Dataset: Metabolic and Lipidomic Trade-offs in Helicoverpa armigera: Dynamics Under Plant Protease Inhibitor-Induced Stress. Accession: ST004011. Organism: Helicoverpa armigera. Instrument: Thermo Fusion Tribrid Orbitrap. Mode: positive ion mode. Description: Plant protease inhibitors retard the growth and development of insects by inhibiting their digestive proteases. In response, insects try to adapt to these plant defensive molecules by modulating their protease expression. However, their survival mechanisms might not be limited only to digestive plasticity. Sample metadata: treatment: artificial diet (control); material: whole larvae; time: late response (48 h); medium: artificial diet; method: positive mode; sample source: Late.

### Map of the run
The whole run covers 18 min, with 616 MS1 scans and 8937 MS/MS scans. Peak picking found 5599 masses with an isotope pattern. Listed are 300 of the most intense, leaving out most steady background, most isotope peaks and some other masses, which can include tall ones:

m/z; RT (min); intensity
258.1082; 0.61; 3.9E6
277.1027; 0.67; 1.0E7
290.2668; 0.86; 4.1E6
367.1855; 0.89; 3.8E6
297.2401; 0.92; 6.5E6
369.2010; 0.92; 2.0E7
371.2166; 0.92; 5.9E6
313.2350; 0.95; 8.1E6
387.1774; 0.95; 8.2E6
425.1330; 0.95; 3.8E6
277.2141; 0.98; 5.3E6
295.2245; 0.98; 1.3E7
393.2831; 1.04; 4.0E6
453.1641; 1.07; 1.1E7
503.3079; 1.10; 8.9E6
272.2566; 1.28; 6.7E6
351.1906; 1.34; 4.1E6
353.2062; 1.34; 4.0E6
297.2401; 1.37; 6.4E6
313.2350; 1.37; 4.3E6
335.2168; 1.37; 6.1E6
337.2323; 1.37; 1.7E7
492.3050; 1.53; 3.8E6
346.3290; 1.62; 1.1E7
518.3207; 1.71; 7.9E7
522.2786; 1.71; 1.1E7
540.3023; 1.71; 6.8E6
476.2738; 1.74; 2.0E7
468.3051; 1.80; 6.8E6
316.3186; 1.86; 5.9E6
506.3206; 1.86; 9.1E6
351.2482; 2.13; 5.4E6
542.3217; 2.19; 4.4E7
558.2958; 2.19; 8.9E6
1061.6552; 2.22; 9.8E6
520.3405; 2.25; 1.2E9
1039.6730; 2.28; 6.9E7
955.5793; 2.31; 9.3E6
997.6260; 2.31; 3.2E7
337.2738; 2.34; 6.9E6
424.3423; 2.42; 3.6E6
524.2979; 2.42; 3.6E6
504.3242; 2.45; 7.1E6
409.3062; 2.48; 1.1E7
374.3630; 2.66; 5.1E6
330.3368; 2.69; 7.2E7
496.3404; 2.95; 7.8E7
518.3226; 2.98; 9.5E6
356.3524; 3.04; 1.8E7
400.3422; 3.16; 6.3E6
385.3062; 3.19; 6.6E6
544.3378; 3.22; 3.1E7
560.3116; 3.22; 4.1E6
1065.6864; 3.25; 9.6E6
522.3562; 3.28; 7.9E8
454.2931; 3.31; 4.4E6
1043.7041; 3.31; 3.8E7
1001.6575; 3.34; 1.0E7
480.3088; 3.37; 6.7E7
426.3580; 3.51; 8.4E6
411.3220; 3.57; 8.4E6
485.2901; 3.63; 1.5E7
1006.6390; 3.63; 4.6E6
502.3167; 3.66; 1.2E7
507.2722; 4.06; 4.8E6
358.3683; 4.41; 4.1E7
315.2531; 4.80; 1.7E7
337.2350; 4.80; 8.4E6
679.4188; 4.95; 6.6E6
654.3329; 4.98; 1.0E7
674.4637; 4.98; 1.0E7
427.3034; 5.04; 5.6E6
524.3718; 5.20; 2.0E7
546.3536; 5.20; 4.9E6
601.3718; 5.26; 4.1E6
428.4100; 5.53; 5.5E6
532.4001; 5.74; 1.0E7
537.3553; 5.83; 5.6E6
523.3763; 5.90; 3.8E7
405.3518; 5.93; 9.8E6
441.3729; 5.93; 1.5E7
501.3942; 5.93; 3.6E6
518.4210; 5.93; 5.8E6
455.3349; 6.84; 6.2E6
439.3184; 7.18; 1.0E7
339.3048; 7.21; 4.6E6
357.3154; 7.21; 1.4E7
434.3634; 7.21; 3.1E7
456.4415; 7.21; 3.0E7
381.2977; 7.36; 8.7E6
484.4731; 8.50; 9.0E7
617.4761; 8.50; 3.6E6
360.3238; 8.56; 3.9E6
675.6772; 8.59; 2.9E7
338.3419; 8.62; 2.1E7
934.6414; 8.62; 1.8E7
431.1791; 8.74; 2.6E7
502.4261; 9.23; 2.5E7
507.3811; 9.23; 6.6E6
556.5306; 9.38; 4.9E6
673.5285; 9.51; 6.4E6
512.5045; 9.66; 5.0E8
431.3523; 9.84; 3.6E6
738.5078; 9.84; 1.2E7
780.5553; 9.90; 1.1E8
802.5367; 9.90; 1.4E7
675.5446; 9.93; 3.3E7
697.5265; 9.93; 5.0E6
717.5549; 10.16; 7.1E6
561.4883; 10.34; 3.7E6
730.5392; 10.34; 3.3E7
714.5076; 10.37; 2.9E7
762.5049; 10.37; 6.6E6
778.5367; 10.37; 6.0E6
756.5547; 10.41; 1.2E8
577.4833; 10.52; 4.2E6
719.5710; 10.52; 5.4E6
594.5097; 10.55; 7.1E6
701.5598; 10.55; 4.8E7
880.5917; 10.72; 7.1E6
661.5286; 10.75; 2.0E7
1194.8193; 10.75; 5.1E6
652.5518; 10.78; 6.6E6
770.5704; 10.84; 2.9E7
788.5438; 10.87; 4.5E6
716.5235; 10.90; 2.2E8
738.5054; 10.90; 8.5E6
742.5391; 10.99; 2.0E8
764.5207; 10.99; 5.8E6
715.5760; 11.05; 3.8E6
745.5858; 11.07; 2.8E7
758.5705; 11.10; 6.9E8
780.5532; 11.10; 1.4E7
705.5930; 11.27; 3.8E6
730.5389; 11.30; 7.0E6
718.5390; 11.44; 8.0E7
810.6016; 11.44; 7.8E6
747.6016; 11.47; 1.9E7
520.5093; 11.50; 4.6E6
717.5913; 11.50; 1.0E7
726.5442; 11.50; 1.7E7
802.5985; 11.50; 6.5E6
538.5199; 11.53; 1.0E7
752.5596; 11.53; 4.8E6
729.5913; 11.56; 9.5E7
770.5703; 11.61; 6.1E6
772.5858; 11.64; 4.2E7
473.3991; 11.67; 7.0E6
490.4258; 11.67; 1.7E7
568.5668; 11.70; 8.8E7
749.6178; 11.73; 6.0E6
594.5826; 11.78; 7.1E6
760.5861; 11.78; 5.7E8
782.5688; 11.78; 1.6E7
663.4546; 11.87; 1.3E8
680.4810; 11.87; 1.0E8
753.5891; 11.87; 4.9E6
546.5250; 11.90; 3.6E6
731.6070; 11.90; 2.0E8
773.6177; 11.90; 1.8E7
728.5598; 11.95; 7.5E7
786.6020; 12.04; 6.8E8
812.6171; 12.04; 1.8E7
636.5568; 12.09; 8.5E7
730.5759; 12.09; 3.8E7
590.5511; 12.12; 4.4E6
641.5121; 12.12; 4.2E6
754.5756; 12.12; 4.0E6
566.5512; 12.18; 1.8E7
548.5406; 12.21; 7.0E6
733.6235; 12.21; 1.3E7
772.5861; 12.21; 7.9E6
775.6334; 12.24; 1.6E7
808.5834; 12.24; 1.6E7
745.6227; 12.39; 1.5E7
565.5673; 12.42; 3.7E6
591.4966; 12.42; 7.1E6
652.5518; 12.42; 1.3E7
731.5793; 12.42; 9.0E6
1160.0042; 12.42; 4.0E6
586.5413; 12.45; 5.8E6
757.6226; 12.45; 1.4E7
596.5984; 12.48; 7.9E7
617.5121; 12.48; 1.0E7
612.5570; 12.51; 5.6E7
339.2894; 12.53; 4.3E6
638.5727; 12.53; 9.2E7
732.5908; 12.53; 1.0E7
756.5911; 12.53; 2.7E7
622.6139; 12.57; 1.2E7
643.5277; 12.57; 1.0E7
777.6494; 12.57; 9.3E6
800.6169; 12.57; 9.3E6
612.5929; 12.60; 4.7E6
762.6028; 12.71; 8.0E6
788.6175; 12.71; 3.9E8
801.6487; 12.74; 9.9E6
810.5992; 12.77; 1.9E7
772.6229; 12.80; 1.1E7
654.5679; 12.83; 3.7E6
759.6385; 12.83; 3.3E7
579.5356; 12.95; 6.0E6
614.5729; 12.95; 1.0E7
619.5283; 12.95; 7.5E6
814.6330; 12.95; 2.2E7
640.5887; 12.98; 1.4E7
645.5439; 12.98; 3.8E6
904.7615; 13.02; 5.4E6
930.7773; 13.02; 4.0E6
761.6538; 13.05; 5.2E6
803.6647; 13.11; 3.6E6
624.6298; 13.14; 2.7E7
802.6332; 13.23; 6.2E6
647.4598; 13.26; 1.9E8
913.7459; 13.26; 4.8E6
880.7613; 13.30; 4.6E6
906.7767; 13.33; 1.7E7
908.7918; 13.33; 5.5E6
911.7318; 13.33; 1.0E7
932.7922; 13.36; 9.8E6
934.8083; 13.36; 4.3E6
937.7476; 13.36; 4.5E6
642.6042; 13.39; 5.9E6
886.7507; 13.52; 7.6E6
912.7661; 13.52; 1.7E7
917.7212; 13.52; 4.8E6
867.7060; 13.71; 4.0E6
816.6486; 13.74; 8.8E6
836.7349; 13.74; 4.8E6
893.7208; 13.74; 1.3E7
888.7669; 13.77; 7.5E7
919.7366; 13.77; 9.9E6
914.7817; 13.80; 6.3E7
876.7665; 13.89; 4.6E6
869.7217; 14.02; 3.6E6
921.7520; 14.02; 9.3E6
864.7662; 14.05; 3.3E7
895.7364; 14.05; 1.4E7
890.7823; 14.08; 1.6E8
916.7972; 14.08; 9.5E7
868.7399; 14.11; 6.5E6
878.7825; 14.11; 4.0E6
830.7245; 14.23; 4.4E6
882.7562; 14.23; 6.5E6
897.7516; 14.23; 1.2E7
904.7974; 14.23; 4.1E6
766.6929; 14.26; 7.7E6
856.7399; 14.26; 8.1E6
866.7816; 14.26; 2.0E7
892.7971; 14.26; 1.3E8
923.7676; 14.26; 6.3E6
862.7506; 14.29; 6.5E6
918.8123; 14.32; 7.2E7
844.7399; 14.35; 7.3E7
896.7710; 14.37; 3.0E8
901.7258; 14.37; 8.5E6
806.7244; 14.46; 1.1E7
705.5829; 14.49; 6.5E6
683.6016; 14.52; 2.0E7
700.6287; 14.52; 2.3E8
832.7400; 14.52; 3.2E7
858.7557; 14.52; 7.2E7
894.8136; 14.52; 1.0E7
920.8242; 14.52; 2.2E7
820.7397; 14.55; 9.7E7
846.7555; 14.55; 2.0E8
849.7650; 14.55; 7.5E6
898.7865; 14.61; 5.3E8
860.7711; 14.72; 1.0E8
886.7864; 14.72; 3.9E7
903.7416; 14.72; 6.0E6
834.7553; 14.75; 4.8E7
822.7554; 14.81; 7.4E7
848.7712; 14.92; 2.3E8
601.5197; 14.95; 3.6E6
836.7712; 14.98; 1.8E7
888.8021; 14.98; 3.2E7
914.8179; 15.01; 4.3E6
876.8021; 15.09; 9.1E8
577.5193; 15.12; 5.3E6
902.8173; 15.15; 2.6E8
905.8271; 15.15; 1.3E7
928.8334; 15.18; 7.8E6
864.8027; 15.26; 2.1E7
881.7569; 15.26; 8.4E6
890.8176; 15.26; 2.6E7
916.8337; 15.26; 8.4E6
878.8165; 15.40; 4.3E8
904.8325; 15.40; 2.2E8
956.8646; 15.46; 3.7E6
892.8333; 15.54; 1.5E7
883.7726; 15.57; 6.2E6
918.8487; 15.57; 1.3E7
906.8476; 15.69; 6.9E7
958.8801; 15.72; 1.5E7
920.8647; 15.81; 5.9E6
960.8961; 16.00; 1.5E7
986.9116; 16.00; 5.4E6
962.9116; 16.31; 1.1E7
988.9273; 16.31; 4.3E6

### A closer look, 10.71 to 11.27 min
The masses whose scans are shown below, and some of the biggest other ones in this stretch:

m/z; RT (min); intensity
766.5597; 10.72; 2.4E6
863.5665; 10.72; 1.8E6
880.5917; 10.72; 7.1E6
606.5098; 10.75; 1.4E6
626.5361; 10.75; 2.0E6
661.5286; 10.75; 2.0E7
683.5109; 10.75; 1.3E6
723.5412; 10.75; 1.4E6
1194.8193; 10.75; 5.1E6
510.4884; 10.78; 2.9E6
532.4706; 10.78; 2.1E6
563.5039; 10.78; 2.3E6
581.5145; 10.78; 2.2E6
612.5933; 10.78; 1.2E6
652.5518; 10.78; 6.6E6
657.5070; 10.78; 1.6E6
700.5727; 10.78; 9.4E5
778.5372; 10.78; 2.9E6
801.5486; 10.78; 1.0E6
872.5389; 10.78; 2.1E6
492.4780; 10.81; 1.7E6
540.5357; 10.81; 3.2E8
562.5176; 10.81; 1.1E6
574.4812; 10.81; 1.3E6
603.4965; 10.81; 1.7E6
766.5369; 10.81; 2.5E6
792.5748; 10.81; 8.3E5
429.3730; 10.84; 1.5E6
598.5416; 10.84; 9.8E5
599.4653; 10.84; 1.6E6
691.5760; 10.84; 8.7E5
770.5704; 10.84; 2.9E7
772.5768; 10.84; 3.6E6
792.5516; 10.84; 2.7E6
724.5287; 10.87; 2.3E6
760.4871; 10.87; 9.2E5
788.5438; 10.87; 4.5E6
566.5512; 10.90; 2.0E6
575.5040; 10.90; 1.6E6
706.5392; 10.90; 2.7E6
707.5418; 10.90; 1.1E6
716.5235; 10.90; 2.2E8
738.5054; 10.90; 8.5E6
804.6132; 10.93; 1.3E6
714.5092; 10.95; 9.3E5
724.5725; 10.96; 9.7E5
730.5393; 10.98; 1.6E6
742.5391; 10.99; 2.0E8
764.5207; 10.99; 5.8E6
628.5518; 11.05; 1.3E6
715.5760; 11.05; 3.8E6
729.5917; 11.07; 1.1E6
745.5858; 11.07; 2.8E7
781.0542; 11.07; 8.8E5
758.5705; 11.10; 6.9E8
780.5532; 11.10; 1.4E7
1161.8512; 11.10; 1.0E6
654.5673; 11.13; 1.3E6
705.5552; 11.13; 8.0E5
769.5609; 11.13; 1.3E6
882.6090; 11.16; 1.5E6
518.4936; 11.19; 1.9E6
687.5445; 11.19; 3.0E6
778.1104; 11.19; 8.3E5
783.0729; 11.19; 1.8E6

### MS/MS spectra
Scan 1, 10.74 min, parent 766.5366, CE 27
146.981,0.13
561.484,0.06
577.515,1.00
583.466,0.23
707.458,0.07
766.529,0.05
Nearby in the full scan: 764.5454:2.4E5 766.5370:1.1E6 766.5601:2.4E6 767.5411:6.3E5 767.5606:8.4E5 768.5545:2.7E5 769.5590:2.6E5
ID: Likely formula C41H78NO8P ([M+Na]+, ion C41H78NNaO8P+). Class: Glycerophospholipids.
Peaks: 766.529 precursor; 707.458 C38H69NaO8P+ (C3H9N lost); 146.981 C2H5NaO4P+

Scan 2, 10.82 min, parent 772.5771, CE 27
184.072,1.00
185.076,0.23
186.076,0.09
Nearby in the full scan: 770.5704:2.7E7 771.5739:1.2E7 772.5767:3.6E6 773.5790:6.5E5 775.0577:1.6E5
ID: Composition C43H81NO8P+; not identified further. Class: Glycerophospholipids. What was isolated is the M+2 isotope of that ion.

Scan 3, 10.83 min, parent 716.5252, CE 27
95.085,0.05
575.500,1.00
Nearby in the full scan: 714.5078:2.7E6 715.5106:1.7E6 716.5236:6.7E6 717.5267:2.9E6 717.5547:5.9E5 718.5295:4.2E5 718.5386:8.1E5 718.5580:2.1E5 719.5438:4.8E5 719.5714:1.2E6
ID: Lipid: PE 34:2 (C39H74NO8P, [M+H]+).
Peaks: 575.500 C37H67O4+; 95.085 C7H11+

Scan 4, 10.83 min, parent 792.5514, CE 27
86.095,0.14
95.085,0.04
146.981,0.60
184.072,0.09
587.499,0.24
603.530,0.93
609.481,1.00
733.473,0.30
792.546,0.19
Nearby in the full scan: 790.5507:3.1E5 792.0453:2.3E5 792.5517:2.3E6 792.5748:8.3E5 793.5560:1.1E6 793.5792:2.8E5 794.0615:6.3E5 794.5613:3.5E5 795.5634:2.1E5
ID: Likely formula C43H80NO8P ([M+Na]+, ion C43H80NNaO8P+). Class: Glycerophospholipids.
Peaks: 792.546 precursor; 733.473 C40H71NaO8P+ (C3H9N lost); 146.981 C2H5NaO4P+; 95.085 C7H11+; 86.095 C5H12N+

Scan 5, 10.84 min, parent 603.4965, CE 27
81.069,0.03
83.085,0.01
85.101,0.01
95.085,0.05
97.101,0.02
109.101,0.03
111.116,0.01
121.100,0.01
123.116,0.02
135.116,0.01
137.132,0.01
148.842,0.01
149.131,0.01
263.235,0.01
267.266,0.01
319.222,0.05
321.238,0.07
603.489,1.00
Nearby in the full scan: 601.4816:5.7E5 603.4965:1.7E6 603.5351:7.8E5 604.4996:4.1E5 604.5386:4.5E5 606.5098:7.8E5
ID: Best ion formula, uncertain: C36H68NaO5+.
Peaks: 603.489 precursor; 321.238 C18H34NaO3+; 319.222 C18H32NaO3+; 267.266 C18H35O+; 263.235 C18H31O+; 149.131 C11H17+; 137.132 C10H17+; 135.116 C10H15+; 123.116 C9H15+; 121.100 C9H13+; 111.116 C8H15+; 109.101 C8H13+; 97.101 C7H13+; 95.085 C7H11+; 85.101 C6H13+; 83.085 C6H11+; 81.069 C6H9+

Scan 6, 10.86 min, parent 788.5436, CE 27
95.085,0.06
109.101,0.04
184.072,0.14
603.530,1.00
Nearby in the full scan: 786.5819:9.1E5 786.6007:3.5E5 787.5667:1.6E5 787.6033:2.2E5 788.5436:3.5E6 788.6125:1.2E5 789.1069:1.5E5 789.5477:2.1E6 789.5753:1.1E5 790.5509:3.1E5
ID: [M+H]+ of PS 36:2, C42H78NO10P (rule-based lipid annotation).
Peaks: 603.530 C39H71O4+; 109.101 C8H13+; 95.085 C7H11+

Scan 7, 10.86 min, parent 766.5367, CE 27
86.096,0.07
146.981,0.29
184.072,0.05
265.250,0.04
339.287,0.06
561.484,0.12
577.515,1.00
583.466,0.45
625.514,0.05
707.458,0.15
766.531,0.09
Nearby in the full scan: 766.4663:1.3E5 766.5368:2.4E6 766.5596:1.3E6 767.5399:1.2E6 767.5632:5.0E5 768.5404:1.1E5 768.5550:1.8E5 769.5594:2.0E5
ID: Composition C41H78NNaO8P+; not identified further. Class: Glycerophospholipids.
Peaks: 766.531 precursor; 707.458 C38H69NaO8P+ (C3H9N lost); 339.287 C21H39O3+; 265.250 C18H33O+; 146.981 C2H5NaO4P+; 86.096 C5H12N+

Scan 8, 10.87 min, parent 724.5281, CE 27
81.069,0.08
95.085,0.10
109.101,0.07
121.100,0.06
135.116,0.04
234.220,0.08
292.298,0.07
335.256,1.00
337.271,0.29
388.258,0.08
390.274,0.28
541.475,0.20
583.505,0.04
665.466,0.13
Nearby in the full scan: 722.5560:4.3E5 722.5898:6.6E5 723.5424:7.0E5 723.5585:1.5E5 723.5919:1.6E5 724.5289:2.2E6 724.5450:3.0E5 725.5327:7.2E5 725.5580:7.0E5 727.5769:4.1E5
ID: Likely formula C41H74NO7P ([M+H]+, ion C41H75NO7P+). Class: Glycerophospholipids.
Peaks: 583.505 C39H67O3+; 541.475 C40H61+; 390.274 C20H41NO4P+; 388.258 C20H39NO4P+; 337.271 C21H37O3+; 335.256 C21H35O3+; 292.298 C20H38N+; 234.220 C16H28N+; 135.116 C10H15+; 121.100 C9H13+; 109.101 C8H13+; 95.085 C7H11+; 81.069 C6H9+

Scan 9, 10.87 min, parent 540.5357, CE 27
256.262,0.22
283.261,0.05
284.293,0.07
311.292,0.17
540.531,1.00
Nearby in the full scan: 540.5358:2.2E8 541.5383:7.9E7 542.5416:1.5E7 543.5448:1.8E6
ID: Composition C34H70NO3+; not identified further.
Peaks: 540.531 precursor; 311.292 C20H39O2+; 284.293 C18H38NO+; 283.261 C18H35O2+; 256.262 C16H34NO+

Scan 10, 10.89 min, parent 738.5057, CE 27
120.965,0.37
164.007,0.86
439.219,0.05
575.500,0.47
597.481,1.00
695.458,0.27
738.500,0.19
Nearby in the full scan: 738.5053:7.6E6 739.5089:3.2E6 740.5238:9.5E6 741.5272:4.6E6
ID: Appears at about the same time as scan 3, and together they fit one molecule, C39H74NO8P, as [M+H]+ there and [M+Na]+ here. The ion is then C39H74NNaO8P+.
Peaks: 738.500 precursor; 695.458 C37H69NaO8P+ (C2H5N lost); 597.481 C37H66NaO4+; 439.219 C21H37NaO6P+; 164.007 C2H8NNaO4P+

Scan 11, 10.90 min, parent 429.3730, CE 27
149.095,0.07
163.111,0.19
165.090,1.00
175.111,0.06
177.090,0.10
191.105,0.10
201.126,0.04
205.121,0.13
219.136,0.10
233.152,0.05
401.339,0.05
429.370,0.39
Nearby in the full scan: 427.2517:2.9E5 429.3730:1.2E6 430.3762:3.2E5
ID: Composition C29H49O2+; not identified further. Class: Prenol lipids.
Peaks: 429.370 precursor; 401.339 C27H45O2+ (C2H4 lost); 233.152 C15H21O2+; 219.136 C14H19O2+; 205.121 C13H17O2+; 201.126 C14H17O+; 191.105 C12H15O2+; 177.090 C11H13O2+; 175.111 C12H15O+; 165.090 C10H13O2+; 163.111 C11H15O+; 149.095 C10H13O+

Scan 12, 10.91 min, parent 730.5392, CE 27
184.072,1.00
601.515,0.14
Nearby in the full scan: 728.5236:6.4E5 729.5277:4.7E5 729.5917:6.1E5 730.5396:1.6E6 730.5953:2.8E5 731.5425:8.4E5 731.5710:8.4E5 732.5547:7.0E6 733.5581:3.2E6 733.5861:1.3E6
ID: Level 3: PC 32:2 | C40H76NO8P | [M+H]+.
Peaks: 601.515 C39H69O4+; 184.072 C5H15NO4P+

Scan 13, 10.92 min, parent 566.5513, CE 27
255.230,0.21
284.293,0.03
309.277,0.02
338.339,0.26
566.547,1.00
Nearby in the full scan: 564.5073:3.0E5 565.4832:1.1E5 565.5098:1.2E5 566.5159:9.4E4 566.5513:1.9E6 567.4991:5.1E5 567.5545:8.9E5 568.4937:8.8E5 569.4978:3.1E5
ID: Best ion formula, uncertain: C36H72NO3+.
Peaks: 566.547 precursor; 338.339 C22H44NO+; 309.277 C20H37O2+; 284.293 C18H38NO+; 255.230 C16H31O2+

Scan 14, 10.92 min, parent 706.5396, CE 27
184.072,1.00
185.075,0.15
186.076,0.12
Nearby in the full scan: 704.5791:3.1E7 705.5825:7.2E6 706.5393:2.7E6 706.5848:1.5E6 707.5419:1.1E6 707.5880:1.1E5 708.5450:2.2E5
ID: phosphatidylcholine; PC 30:0; C38H76NO8P; [M+H]+.
Peaks: 184.072 C5H15NO4P+

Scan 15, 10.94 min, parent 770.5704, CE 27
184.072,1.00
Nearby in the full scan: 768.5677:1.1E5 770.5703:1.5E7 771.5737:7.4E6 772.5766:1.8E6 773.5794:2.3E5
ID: Comes out with scan 4, and together they fit one molecule, C43H80NO8P, as [M+Na]+ there and [M+H]+ here. So this ion is probably C43H81NO8P+.
Peaks: 184.072 C5H15NO4P+

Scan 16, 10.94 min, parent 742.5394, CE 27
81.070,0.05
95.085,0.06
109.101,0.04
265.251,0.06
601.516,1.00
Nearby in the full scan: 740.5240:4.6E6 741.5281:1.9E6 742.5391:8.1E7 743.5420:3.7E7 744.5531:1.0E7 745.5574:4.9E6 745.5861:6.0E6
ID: Fragments are those of a phosphatidylethanolamine. Mass fits PE 36:3, C41H76NO8P, as [M+H]+.
Peaks: 601.516 C39H69O4+; 265.251 C18H33O+; 109.101 C8H13+; 95.085 C7H11+; 81.070 C6H9+

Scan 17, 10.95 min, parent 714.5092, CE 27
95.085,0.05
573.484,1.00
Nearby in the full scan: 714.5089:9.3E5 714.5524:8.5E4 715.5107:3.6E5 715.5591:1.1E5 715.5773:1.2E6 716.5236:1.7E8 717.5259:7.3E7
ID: [M+H]+ of PE 34:3, C39H72NO8P (rule-based lipid annotation). Only the total of carbons and double bonds is known.
Peaks: 573.484 C37H65O4+; 95.085 C7H11+

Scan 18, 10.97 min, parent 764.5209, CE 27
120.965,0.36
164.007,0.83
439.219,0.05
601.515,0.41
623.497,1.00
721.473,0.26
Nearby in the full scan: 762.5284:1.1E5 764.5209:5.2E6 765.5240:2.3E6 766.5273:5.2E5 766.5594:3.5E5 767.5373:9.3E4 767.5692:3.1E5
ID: Appears at about the same time as scan 16, and the two masses fit one molecule, C41H76NO8P, as [M+H]+ there and [M+Na]+ here. So this ion is probably C41H76NNaO8P+.
Peaks: 721.473 C39H71NaO8P+ (C2H5N lost); 623.497 C39H68NaO4+; 439.219 C21H37NaO6P+; 164.007 C2H8NNaO4P+

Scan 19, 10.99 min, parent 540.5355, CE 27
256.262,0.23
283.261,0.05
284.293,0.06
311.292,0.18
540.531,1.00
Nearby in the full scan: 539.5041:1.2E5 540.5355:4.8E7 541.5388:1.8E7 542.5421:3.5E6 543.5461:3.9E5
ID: Composition C34H70NO3+; not identified further.
Peaks: 540.531 precursor; 311.292 C20H39O2+; 284.293 C18H38NO+; 283.261 C18H35O2+; 256.262 C16H34NO+

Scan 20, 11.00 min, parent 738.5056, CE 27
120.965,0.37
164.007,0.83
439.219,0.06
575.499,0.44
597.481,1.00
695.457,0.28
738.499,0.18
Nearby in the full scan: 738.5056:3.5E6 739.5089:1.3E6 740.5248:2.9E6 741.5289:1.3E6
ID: Comes out with scan 3, and together they fit one molecule, C39H74NO8P, as [M+H]+ there and [M+Na]+ here. That would make the ion C39H74NNaO8P+.
Peaks: 738.499 precursor; 695.457 C37H69NaO8P+ (C2H5N lost); 597.481 C37H66NaO4+; 439.219 C21H37NaO6P+; 164.007 C2H8NNaO4P+

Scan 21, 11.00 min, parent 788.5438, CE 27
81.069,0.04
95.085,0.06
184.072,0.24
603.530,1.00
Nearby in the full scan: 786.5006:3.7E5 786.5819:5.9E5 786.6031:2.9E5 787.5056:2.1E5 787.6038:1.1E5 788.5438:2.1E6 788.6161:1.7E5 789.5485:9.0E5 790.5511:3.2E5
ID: Lipid: PS 36:2 (C42H78NO10P, [M+H]+).
Peaks: 603.530 C39H71O4+; 95.085 C7H11+; 81.069 C6H9+

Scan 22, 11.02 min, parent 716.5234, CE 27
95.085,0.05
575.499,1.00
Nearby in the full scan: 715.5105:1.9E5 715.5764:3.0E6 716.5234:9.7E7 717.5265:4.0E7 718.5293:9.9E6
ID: [M+H]+ of PE 34:2, C39H74NO8P (rule-based lipid annotation).
Peaks: 575.499 C37H67O4+; 95.085 C7H11+

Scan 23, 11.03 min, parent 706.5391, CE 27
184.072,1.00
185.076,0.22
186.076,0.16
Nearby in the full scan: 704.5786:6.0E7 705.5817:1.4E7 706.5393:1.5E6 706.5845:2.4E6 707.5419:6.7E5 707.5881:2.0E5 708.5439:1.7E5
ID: Likely formula C38H76NO8P ([M+H]+, ion C38H77NO8P+). Class: Glycerophospholipids.
Peaks: 184.072 C5H15NO4P+

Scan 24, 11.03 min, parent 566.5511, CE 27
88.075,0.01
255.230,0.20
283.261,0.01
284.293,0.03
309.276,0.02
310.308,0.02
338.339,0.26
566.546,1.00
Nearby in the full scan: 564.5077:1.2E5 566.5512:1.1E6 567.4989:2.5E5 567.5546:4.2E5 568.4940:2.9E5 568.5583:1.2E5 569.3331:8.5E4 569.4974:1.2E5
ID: Best ion formula, uncertain: C36H72NO3+.
Peaks: 566.546 precursor; 338.339 C22H44NO+; 310.308 C20H40NO+; 309.276 C20H37O2+; 284.293 C18H38NO+; 283.261 C18H35O2+; 255.230 C16H31O2+; 88.075 C4H10NO+

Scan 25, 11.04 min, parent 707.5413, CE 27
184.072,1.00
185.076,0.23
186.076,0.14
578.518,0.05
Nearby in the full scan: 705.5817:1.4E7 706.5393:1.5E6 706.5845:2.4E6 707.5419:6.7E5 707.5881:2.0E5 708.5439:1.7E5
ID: Likely the lipid PC 30:0 (C38H76NO8P, [M+H]+). What was isolated is the M+1 isotope of that ion.

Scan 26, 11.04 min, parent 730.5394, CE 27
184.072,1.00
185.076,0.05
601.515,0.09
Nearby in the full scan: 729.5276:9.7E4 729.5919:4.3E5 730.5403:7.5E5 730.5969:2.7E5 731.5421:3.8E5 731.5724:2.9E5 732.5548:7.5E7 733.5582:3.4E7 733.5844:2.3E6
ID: [M+H]+ of PC 32:2, C40H76NO8P (rule-based lipid annotation).
Peaks: 601.515 C39H69O4+; 184.072 C5H15NO4P+

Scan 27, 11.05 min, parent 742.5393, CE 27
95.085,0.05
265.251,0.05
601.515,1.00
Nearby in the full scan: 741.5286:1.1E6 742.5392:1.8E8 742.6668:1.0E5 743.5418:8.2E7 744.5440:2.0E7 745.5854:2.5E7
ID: Lipid: PE 36:3 (C41H76NO8P, [M+H]+).
Peaks: 601.515 C39H69O4+; 265.251 C18H33O+; 95.085 C7H11+

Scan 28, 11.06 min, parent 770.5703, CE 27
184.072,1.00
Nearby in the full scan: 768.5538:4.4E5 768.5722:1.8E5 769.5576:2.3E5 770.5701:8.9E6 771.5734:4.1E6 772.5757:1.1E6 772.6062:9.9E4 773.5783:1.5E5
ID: This mass peaks at the same time as that of scan 4, and the two masses fit one molecule, C43H80NO8P, as [M+Na]+ there and [M+H]+ here. The ion is then C43H81NO8P+.
Peaks: 184.072 C5H15NO4P+

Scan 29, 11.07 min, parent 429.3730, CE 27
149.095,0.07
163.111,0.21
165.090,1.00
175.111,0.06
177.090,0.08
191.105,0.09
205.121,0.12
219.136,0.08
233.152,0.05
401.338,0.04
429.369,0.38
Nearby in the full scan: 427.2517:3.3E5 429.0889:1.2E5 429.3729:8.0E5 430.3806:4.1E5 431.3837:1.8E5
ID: Composition C29H49O2+; not identified further. Class: Prenol lipids.
Peaks: 429.369 precursor; 401.338 C27H45O2+ (C2H4 lost); 233.152 C15H21O2+; 219.136 C14H19O2+; 205.121 C13H17O2+; 191.105 C12H15O2+; 177.090 C11H13O2+; 175.111 C12H15O+; 165.090 C10H13O2+; 163.111 C11H15O+; 149.095 C10H13O+

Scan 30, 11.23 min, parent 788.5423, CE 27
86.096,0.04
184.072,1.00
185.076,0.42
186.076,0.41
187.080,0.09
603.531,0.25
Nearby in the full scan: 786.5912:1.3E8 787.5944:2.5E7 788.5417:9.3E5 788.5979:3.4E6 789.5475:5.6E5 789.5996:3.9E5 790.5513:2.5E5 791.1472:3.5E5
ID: Lipid PS 36:2 (C42H78NO10P, [M+H]+); chains and positions are not fixed.
Peaks: 603.531 C39H71O4+; 184.072 C5H15NO4P+; 86.096 C5H12N+

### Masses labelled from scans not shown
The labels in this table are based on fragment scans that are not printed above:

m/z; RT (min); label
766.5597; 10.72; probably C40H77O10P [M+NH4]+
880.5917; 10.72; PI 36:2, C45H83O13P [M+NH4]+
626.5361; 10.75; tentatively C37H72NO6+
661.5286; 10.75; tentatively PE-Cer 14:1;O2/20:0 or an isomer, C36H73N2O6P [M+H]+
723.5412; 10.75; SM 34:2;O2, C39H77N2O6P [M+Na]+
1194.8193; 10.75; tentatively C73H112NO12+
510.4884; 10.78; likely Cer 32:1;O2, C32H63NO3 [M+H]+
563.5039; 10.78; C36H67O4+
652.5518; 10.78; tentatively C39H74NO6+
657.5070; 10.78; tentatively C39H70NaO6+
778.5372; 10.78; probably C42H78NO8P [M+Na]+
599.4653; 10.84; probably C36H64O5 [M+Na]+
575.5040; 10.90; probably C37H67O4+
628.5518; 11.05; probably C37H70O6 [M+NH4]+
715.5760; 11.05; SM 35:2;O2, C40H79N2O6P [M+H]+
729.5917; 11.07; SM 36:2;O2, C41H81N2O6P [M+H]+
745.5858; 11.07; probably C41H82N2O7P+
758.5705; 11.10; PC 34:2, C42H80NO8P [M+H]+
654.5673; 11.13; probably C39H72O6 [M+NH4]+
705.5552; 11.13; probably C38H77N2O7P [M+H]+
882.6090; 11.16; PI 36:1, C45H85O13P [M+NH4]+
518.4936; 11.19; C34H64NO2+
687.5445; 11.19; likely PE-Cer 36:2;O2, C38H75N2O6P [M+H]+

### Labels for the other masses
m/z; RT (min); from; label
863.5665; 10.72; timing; probably [M+H]+ of the molecule that gives 880.5917 (PI 36:2)
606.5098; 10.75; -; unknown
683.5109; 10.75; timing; probably [M+Na]+ of the molecule that gives 661.5286 (tentatively PE-Cer 14:1;O2/20:0 or an isomer)
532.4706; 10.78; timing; probably [M+Na]+ of the molecule that gives 510.4884 (likely Cer 32:1;O2)
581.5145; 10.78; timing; probably [M+H]+ of the molecule that gives 603.4965 (tentatively C36H68O5)
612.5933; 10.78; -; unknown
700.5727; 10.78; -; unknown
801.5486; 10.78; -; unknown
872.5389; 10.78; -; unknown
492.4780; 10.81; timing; probably [M+H-H2O]+ of the molecule that gives 510.4884 (likely Cer 32:1;O2)
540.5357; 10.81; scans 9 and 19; C34H70NO3+
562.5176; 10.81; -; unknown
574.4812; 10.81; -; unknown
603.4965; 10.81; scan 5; tentatively C36H68NaO5+, which with 581.5145 and 598.5416 fits [M+Na]+ of C36H68O5
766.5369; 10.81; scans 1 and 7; probably C41H78NO8P [M+Na]+
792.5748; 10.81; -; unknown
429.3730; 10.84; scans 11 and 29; C29H49O2+
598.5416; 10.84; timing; probably [M+NH4]+ of the molecule that gives 603.4965 (tentatively C36H68O5)
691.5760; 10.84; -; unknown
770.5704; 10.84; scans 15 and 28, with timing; probably [M+H]+ of the molecule that gives 792.5516 (C43H80NO8P)
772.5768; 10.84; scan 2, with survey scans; probably an isotope peak of 770.5704
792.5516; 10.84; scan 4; probably C43H80NO8P [M+Na]+
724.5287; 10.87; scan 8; probably C41H74NO7P [M+H]+
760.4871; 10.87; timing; probably [M+2Na-H]+ of the molecule that gives 716.5235 (PE 34:2)
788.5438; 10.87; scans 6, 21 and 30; PS 36:2, C42H78NO10P [M+H]+
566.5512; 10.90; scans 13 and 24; tentatively C36H72NO3+
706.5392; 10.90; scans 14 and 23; PC 30:0, C38H76NO8P [M+H]+
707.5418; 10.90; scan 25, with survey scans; probably an isotope peak of 706.5392
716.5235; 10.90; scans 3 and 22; PE 34:2, C39H74NO8P [M+H]+
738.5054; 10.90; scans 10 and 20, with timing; probably [M+Na]+ of the molecule that gives 716.5235 (PE 34:2)
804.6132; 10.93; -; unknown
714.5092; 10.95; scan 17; PE 34:3, C39H72NO8P [M+H]+
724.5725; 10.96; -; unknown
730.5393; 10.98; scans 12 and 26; PC 32:2, C40H76NO8P [M+H]+
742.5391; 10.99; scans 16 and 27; PE 36:3, C41H76NO8P [M+H]+
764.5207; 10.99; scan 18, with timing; probably [M+Na]+ of the molecule that gives 742.5391 (PE 36:3)
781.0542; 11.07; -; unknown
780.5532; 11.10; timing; probably [M+Na]+ of the molecule that gives 758.5705 (PC 34:2)
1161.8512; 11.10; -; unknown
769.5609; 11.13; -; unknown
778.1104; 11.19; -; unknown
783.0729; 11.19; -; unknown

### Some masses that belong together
- At 10.72 min, 2 masses probably come from one molecule, PI 36:2 (C45H83O13P): 880.5917 [M+NH4]+ and 863.5665 [M+H]+.
- At 10.75 min, 2 masses probably come from one molecule, tentatively PE-Cer 14:1;O2/20:0 or an isomer (C36H73N2O6P): 661.5286 [M+H]+ and 683.5109 [M+Na]+.
- At 10.78 min, 3 masses probably come from one molecule, likely Cer 32:1;O2 (C32H63NO3): 510.4884 [M+H]+, 532.4706 [M+Na]+ and 492.4780 [M+H-H2O]+.
- At 10.81 min, 3 masses probably come from one molecule, C36H68O5: 603.4965 [M+Na]+, 581.5145 [M+H]+ and 598.5416 [M+NH4]+.
- At 10.84 min, 2 masses probably come from one molecule, C43H80NO8P: 792.5516 [M+Na]+ and 770.5704 [M+H]+.
- At 10.90 min, 3 masses probably come from one molecule, PE 34:2 (C39H74NO8P): 716.5235 [M+H]+, 738.5054 [M+Na]+ and 760.4871 [M+2Na-H]+.
- At 10.99 min, 2 masses probably come from one molecule, PE 36:3 (C41H76NO8P): 742.5391 [M+H]+ and 764.5207 [M+Na]+.
- At 11.10 min, 2 masses probably come from one molecule, PC 34:2 (C42H80NO8P): 758.5705 [M+H]+ and 780.5532 [M+Na]+.